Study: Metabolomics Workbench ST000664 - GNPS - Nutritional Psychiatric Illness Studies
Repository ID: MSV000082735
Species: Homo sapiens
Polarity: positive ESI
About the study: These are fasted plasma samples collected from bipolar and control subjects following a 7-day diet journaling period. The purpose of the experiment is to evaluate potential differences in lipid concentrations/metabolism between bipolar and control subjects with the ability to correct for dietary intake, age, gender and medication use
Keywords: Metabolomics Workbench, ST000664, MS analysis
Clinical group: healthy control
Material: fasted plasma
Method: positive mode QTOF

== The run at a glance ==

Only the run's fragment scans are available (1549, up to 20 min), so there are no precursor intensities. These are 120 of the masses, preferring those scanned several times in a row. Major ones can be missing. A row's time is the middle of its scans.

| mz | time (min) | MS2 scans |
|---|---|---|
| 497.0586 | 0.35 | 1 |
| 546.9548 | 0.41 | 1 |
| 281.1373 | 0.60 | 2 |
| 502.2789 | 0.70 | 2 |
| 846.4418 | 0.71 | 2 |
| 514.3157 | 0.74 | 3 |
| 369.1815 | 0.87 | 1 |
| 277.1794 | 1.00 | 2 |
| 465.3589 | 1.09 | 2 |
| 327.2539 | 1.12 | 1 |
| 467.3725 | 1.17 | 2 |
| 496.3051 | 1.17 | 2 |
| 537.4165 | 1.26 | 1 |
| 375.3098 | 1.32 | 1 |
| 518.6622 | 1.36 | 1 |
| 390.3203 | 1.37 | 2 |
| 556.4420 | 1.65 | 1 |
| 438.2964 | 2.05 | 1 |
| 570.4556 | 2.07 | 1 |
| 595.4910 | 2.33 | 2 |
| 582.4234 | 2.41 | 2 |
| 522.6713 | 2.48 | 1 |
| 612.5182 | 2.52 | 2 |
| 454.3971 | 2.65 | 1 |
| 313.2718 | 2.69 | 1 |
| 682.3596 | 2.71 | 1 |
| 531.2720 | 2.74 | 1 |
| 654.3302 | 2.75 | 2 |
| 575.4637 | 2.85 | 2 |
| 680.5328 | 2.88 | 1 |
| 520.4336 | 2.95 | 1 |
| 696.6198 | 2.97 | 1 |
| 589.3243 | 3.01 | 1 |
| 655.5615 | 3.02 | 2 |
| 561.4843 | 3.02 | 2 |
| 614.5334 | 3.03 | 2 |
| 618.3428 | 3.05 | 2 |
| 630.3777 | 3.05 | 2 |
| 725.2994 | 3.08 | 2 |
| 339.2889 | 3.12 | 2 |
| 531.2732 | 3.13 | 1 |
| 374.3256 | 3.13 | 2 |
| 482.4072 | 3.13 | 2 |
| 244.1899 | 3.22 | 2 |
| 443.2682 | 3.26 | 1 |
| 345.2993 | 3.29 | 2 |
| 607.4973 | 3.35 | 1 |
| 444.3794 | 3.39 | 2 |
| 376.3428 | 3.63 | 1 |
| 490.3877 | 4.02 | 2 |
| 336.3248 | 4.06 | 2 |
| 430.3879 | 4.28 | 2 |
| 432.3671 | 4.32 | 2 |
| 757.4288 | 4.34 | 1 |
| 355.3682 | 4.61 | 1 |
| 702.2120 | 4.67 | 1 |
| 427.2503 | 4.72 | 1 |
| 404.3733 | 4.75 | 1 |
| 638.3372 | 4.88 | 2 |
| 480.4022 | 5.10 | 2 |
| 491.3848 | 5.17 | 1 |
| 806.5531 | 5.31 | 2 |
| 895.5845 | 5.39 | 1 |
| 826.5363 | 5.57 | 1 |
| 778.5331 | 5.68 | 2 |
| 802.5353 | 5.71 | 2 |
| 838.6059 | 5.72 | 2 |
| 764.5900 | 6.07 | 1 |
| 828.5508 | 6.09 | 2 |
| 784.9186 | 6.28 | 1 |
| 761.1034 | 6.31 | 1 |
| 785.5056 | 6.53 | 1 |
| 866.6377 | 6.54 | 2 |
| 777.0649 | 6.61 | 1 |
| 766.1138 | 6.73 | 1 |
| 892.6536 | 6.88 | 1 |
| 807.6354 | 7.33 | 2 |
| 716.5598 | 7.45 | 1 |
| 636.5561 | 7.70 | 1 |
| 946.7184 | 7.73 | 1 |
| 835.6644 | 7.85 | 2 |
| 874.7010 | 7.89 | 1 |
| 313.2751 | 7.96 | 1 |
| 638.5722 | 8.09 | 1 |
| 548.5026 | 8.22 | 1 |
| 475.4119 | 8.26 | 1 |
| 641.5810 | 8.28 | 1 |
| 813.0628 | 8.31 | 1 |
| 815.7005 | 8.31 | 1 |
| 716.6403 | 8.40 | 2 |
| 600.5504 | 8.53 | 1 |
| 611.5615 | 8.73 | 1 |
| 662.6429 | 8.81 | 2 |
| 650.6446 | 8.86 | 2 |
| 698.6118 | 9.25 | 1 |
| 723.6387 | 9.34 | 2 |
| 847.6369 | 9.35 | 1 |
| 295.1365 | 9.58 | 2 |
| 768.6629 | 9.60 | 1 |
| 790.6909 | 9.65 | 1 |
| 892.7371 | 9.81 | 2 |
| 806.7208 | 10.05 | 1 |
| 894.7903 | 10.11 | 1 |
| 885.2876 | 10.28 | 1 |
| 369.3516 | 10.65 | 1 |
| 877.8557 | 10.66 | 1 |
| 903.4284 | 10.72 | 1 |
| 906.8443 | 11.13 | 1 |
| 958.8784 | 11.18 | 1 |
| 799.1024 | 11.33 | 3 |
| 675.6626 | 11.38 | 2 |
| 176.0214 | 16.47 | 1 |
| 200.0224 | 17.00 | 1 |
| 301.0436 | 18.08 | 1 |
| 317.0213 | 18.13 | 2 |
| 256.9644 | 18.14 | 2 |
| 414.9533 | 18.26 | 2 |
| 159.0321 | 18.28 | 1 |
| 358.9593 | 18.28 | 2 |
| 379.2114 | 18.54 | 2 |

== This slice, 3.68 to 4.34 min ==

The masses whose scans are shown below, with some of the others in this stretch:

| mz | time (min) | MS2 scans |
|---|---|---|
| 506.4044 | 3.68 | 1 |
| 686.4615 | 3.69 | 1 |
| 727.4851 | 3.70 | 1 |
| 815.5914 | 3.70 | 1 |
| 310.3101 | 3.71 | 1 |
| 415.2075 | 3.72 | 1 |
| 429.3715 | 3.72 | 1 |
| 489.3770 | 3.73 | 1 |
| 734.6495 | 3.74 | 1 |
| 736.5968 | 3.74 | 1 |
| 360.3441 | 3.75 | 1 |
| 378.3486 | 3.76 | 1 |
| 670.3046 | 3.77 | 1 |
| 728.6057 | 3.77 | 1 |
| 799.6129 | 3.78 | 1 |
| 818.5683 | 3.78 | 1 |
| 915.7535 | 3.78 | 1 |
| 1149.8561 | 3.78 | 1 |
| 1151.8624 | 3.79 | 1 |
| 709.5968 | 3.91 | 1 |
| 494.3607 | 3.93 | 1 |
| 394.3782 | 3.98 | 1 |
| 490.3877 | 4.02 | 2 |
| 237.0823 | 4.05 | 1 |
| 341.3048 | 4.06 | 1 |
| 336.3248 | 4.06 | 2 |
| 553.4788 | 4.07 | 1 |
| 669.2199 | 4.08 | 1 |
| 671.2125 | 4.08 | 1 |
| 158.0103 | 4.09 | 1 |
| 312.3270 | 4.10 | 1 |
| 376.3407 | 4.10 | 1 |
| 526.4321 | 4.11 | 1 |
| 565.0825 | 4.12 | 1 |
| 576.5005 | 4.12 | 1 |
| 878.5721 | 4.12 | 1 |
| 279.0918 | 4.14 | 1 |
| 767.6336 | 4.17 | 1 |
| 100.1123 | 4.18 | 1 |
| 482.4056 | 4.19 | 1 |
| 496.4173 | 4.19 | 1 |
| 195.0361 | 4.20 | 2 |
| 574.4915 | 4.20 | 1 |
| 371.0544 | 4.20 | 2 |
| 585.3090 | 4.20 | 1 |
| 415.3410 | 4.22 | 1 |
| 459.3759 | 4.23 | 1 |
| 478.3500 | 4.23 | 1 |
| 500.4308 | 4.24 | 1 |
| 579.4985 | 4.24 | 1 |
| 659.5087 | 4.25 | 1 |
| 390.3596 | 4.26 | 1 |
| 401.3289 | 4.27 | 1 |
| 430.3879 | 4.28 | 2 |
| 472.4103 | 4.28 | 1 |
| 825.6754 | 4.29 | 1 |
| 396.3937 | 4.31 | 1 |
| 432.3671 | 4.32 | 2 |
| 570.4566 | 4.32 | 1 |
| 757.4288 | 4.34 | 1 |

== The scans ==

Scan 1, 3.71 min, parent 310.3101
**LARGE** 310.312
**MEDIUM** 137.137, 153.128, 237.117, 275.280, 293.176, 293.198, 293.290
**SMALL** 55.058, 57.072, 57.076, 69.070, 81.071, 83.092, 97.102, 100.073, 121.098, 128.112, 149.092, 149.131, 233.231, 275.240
Ion formula probably C20H40NO+.

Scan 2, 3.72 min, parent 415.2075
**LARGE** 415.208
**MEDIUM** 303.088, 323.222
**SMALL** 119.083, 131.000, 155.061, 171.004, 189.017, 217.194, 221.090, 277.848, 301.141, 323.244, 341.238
Assigned ions: 323.222 C19H31O4+, 301.141 C16H22NaO4+, 189.017 C8H6NaO4+. C22H32NaO6+; most likely C22H32O6 as [M+Na]+. No structure assigned.
Ranked candidates for C22H32O6 [M+Na]+:
- CCCCCCCCOC(=O)c1ccccc1C(=O)OCCCCCC(=O)O (in silico) 0.17
- none of these 0.83

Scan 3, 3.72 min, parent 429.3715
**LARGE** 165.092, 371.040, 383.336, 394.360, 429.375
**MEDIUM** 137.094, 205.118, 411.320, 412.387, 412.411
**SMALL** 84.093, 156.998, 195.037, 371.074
Ion formula probably C29H49O2+.

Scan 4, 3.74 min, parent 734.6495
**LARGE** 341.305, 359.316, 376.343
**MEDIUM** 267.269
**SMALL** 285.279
Tentatively the lipid MG 18:0 (C21H42O4, [2M+NH4]+). This ion alone may not settle the call.

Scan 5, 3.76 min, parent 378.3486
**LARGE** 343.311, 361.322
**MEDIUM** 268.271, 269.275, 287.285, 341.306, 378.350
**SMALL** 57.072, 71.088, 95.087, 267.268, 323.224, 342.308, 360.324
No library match. Tentative formulas, best first: C23H44N3O+, score 0.85. If right, neutral C23H43N3O, [M+H]+. Mass differences fit NH3 to 361.322, H2O + NH3 to 343.311.

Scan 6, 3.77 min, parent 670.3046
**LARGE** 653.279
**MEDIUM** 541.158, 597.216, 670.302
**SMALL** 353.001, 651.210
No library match. Tentative formulas, best first: C32H48NO14+, score 0.55. If right, neutral C32H44O14, [M+NH4]+. Mass differences fit NH3 to 653.279.

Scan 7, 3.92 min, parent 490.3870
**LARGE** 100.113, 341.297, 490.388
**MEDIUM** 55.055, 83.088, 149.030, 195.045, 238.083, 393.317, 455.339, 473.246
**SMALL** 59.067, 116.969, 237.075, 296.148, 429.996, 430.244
C30H52NO4+; most likely C30H51NO4 as [M+H]+. No structure assigned. Class: Steroids and steroid derivatives. A better scan would help confirm this.

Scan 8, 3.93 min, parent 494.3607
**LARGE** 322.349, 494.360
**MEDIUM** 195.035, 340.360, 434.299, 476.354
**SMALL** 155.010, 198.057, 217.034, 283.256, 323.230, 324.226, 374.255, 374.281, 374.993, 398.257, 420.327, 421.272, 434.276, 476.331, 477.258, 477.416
Fragments: 340.360 C22H46NO+, 322.349 C22H44N+. Tentatively the lipid LPE O-20:1 (C25H52NO6P, [M+H]+).

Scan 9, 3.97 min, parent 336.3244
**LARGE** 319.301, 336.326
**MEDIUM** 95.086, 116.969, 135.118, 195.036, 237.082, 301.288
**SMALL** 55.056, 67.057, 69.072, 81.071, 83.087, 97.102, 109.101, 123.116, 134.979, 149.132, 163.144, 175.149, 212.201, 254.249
Ion formula probably C22H42NO+.

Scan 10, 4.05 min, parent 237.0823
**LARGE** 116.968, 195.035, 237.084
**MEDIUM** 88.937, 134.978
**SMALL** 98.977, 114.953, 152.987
Likely inorganic or metal-containing ion.

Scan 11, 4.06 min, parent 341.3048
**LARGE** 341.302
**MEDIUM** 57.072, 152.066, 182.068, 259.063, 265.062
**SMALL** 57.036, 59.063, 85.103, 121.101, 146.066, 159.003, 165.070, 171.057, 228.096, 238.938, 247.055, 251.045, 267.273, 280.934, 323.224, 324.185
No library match. No formula scored well. Low-mass fragments fit 121.101 C9H13+.

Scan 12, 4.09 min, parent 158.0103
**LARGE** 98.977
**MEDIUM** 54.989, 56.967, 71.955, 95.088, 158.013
Likely inorganic or metal-containing ion.

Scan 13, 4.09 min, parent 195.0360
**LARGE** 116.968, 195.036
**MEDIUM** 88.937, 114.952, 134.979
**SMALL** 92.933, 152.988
Likely inorganic or metal-containing ion.

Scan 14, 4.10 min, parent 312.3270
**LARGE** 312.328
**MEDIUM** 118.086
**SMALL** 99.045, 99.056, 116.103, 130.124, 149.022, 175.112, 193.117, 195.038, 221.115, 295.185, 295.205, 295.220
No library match. No formula scored well. Low-mass fragments fit 130.124 C7H16NO+, 99.045 C5H7O2+.

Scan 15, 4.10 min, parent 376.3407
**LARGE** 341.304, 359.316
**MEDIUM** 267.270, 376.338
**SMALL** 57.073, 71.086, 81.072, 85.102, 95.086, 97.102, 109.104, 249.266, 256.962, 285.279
Peaks explained: 359.316 C21H43O4+, 341.304 C21H41O3+, 285.279 C18H37O2+, 267.270 C18H35O+. C21H46NO4+; most likely C21H42O4 as [M+NH4]+. No structure assigned. Class: Glycerolipids.

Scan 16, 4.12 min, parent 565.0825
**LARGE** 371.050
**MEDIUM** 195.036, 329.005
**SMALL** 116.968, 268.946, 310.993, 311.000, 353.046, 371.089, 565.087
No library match. Tentative formulas, best first: C16H27N2O16P2+, score 0.26; C27H22N2O8PS+, score 0.11.

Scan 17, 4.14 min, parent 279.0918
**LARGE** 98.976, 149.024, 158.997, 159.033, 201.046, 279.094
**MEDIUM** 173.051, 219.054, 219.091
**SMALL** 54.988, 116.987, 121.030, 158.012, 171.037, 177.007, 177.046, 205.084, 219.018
Likely metal adduct ion.

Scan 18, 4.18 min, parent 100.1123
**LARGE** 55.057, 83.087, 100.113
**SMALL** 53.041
The ion is C6H14N+.

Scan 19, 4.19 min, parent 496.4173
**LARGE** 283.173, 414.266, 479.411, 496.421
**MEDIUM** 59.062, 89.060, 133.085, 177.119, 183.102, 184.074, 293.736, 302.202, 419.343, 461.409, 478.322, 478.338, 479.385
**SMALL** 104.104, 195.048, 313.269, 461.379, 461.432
Ion formula probably C26H58NO7+. A better scan would help confirm this.

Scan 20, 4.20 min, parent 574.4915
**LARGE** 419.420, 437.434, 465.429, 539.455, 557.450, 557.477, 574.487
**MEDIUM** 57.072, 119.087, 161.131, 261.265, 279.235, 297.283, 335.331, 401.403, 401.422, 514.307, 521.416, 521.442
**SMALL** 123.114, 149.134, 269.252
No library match. No formula scored well. Mass differences fit H2O + NH3 to 539.455. Low-mass fragments fit 119.087 C9H11+.

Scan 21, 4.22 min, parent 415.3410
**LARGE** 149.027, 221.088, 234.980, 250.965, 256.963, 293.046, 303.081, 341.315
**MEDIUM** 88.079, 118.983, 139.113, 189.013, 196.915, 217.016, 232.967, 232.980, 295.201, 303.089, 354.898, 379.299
The ion is C24H47O5+. A better scan would help confirm this.

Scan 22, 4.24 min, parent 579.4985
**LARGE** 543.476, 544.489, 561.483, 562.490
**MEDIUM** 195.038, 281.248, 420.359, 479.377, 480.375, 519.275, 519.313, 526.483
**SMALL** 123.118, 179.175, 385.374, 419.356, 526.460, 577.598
Ion formula probably C36H67O5+. A better scan would help confirm this.

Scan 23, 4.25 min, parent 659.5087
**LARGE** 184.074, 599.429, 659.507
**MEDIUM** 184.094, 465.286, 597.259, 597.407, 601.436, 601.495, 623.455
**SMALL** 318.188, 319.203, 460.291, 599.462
Lipid: SM 31:2;O2 (C36H71N2O6P, [M+H]+).

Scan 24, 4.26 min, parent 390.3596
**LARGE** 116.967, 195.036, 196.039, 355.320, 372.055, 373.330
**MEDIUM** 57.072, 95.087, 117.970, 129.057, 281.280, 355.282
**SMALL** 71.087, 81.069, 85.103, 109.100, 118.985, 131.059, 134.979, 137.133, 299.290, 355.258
Tentatively the lipid MG 19:0 (C22H44O4, [M+NH4]+).

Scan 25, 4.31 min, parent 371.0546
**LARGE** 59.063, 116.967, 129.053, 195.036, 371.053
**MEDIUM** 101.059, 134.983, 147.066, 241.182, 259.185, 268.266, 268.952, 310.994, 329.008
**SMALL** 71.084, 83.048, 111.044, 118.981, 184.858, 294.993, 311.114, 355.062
Ion formula probably C22H11O6+. Possibly formed in the source.

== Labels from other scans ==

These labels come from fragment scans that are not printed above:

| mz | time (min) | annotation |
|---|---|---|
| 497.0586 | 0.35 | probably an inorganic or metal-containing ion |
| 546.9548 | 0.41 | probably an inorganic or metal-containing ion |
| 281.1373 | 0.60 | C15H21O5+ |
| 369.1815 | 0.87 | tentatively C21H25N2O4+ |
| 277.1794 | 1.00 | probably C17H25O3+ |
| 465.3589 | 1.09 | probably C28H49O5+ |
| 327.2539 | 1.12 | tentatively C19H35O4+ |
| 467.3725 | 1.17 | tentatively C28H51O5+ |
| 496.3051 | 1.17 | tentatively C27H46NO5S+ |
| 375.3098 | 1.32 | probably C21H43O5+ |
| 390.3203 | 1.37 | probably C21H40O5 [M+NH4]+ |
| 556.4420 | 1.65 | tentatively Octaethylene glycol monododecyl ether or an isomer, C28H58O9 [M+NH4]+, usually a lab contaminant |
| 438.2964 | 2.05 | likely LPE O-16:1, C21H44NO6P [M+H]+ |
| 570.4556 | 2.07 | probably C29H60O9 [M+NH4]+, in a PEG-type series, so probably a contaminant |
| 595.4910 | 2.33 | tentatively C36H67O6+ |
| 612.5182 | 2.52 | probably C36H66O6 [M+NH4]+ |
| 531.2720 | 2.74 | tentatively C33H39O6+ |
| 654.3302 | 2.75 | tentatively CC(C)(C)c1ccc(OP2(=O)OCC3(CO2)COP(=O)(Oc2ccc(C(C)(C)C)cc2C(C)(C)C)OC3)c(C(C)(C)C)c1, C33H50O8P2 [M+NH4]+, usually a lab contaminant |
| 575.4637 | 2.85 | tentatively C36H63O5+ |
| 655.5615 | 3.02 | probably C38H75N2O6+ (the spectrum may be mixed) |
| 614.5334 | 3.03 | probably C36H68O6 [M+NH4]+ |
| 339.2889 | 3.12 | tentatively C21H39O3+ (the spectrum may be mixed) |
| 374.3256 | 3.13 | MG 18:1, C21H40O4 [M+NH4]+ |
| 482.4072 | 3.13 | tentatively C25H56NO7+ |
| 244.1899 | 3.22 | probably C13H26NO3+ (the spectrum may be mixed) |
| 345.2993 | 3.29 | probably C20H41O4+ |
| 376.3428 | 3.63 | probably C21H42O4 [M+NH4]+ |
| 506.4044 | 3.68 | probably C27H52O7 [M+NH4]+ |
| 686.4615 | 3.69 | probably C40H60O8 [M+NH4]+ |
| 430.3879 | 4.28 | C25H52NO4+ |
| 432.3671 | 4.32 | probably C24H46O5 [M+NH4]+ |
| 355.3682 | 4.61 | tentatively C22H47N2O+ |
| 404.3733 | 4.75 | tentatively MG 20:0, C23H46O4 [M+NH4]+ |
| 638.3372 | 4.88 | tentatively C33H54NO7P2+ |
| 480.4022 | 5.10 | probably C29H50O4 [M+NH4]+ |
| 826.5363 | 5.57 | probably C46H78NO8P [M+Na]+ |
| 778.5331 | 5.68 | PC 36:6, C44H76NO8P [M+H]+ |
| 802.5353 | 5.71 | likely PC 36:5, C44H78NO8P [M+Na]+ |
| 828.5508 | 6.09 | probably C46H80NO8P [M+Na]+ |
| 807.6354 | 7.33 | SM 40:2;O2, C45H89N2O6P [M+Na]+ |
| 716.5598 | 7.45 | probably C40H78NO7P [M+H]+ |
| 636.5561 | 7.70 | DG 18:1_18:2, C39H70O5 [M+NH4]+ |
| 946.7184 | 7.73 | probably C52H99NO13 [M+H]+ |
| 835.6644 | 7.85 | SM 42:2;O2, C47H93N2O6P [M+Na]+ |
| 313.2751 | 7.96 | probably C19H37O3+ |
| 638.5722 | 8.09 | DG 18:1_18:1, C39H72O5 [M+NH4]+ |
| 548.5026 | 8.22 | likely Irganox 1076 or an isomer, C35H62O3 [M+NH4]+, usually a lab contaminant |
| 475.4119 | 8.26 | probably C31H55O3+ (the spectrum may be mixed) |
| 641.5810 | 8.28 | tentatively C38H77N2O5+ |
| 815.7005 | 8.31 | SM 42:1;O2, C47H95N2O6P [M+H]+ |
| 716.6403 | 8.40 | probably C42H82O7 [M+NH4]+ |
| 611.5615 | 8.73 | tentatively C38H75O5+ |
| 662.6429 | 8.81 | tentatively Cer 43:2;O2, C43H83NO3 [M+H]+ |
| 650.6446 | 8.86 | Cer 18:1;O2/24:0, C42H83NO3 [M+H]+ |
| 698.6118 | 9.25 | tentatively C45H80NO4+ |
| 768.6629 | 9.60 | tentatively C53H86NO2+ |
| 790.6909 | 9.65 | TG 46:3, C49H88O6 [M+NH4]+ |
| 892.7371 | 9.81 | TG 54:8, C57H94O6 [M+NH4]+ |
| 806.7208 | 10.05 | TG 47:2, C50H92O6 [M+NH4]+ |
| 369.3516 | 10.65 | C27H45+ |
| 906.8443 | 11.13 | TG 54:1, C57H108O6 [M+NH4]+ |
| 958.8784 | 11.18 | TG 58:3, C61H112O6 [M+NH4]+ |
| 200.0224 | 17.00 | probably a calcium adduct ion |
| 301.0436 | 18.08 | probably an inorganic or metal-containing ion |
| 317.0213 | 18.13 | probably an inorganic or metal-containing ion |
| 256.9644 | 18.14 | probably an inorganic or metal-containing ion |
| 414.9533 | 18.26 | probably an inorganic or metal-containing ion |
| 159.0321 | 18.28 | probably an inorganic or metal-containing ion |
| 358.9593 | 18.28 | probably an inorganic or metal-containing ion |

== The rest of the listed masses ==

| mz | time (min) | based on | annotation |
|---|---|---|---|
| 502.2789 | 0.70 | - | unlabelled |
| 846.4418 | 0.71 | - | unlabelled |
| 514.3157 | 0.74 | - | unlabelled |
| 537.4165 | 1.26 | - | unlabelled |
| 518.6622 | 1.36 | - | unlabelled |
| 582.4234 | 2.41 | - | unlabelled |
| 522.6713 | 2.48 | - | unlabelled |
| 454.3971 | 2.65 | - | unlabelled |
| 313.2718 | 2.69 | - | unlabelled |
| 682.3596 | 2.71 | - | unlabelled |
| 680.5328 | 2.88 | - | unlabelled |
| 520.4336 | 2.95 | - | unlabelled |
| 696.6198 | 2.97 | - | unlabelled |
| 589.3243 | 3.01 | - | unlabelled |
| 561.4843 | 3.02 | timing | probably [M+H-2H2O]+ of the molecule that gives 614.5334 (C36H68O6) |
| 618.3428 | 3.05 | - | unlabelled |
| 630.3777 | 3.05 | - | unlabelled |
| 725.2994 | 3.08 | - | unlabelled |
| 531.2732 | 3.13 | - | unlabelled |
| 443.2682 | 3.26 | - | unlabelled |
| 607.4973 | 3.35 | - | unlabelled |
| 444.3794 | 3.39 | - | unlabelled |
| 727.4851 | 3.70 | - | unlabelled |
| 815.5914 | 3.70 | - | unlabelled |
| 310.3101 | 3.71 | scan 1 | tentatively C20H40NO+ |
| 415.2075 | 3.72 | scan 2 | probably C22H32O6 [M+Na]+ |
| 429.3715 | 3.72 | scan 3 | tentatively C29H49O2+ |
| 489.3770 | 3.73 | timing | probably [M+H]+ of the molecule that gives 506.4044 (C27H52O7) |
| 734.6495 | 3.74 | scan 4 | tentatively MG 18:0, C21H42O4 [2M+NH4]+ |
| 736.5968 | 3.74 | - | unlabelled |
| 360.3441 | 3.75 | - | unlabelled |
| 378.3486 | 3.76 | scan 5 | unlabelled |
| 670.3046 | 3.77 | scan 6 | unlabelled |
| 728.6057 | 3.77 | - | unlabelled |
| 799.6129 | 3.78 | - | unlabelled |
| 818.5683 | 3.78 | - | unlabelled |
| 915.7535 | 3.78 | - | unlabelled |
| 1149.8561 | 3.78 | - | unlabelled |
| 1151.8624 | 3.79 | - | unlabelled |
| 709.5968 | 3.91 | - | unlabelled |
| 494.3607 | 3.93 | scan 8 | tentatively LPE O-20:1, C25H52NO6P [M+H]+ |
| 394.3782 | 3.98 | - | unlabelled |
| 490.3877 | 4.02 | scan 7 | probably C30H51NO4 [M+H]+ |
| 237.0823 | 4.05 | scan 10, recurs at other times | probably an inorganic or metal-containing ion (perhaps background, or a peak's tail) |
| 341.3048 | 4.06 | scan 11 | unlabelled |
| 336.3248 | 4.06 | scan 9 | tentatively C22H42NO+ |
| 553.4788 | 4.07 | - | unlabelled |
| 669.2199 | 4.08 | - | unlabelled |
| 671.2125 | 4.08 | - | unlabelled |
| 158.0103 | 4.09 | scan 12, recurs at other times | probably an inorganic or metal-containing ion (perhaps background, or a peak's tail) |
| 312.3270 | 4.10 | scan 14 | unlabelled |
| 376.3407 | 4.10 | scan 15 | probably C21H42O4 [M+NH4]+ |
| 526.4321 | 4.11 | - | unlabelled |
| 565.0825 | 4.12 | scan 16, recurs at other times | unlabelled (perhaps background, or a peak's tail) |
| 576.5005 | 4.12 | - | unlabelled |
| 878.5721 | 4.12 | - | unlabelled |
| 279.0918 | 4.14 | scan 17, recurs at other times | probably a metal adduct ion (perhaps background, or a peak's tail) |
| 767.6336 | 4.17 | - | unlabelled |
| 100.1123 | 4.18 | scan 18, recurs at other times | probably C6H14N+ (perhaps background, or a peak's tail) |
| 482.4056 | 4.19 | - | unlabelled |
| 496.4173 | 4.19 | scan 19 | tentatively C26H58NO7+ |
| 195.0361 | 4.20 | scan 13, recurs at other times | probably an inorganic or metal-containing ion (perhaps background, or a peak's tail) |
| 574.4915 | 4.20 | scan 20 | unlabelled |
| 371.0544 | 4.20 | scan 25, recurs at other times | tentatively C22H11O6+ (perhaps background, or a peak's tail) |
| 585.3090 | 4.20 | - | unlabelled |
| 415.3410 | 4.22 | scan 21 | probably C24H47O5+ |
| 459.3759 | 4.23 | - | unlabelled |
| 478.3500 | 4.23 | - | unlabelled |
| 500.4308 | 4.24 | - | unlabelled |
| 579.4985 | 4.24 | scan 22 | tentatively C36H67O5+ |
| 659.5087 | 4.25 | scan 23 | SM 31:2;O2, C36H71N2O6P [M+H]+ |
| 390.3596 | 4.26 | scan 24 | tentatively MG 19:0, C22H44O4 [M+NH4]+ |
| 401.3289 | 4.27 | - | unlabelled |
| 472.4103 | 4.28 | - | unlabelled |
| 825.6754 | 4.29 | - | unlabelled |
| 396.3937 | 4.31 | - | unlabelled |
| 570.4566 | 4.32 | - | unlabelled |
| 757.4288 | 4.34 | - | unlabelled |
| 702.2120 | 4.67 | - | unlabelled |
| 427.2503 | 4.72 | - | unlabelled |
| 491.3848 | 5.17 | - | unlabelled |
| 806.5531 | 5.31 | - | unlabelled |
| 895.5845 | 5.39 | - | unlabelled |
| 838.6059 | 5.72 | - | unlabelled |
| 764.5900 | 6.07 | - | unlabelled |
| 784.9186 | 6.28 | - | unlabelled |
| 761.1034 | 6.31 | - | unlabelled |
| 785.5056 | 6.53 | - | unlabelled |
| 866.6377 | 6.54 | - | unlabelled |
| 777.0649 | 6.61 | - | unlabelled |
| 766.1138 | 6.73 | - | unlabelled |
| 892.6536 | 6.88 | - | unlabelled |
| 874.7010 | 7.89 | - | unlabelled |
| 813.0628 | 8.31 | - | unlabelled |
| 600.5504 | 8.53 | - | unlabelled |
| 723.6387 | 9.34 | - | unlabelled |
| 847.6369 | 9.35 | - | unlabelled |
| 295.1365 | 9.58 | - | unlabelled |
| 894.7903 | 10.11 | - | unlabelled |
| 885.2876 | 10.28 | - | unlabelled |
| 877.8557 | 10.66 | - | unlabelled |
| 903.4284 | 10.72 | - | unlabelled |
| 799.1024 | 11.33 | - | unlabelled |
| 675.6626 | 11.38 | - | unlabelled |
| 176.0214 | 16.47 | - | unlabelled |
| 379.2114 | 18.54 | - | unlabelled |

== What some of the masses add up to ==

- At 3.03 min, 2 masses probably come from one molecule, C36H68O6: 614.5334 [M+NH4]+ and 561.4843 [M+H-2H2O]+.
- At 3.68 min, 2 masses probably come from one molecule, C27H52O7: 506.4044 [M+NH4]+ and 489.3770 [M+H]+.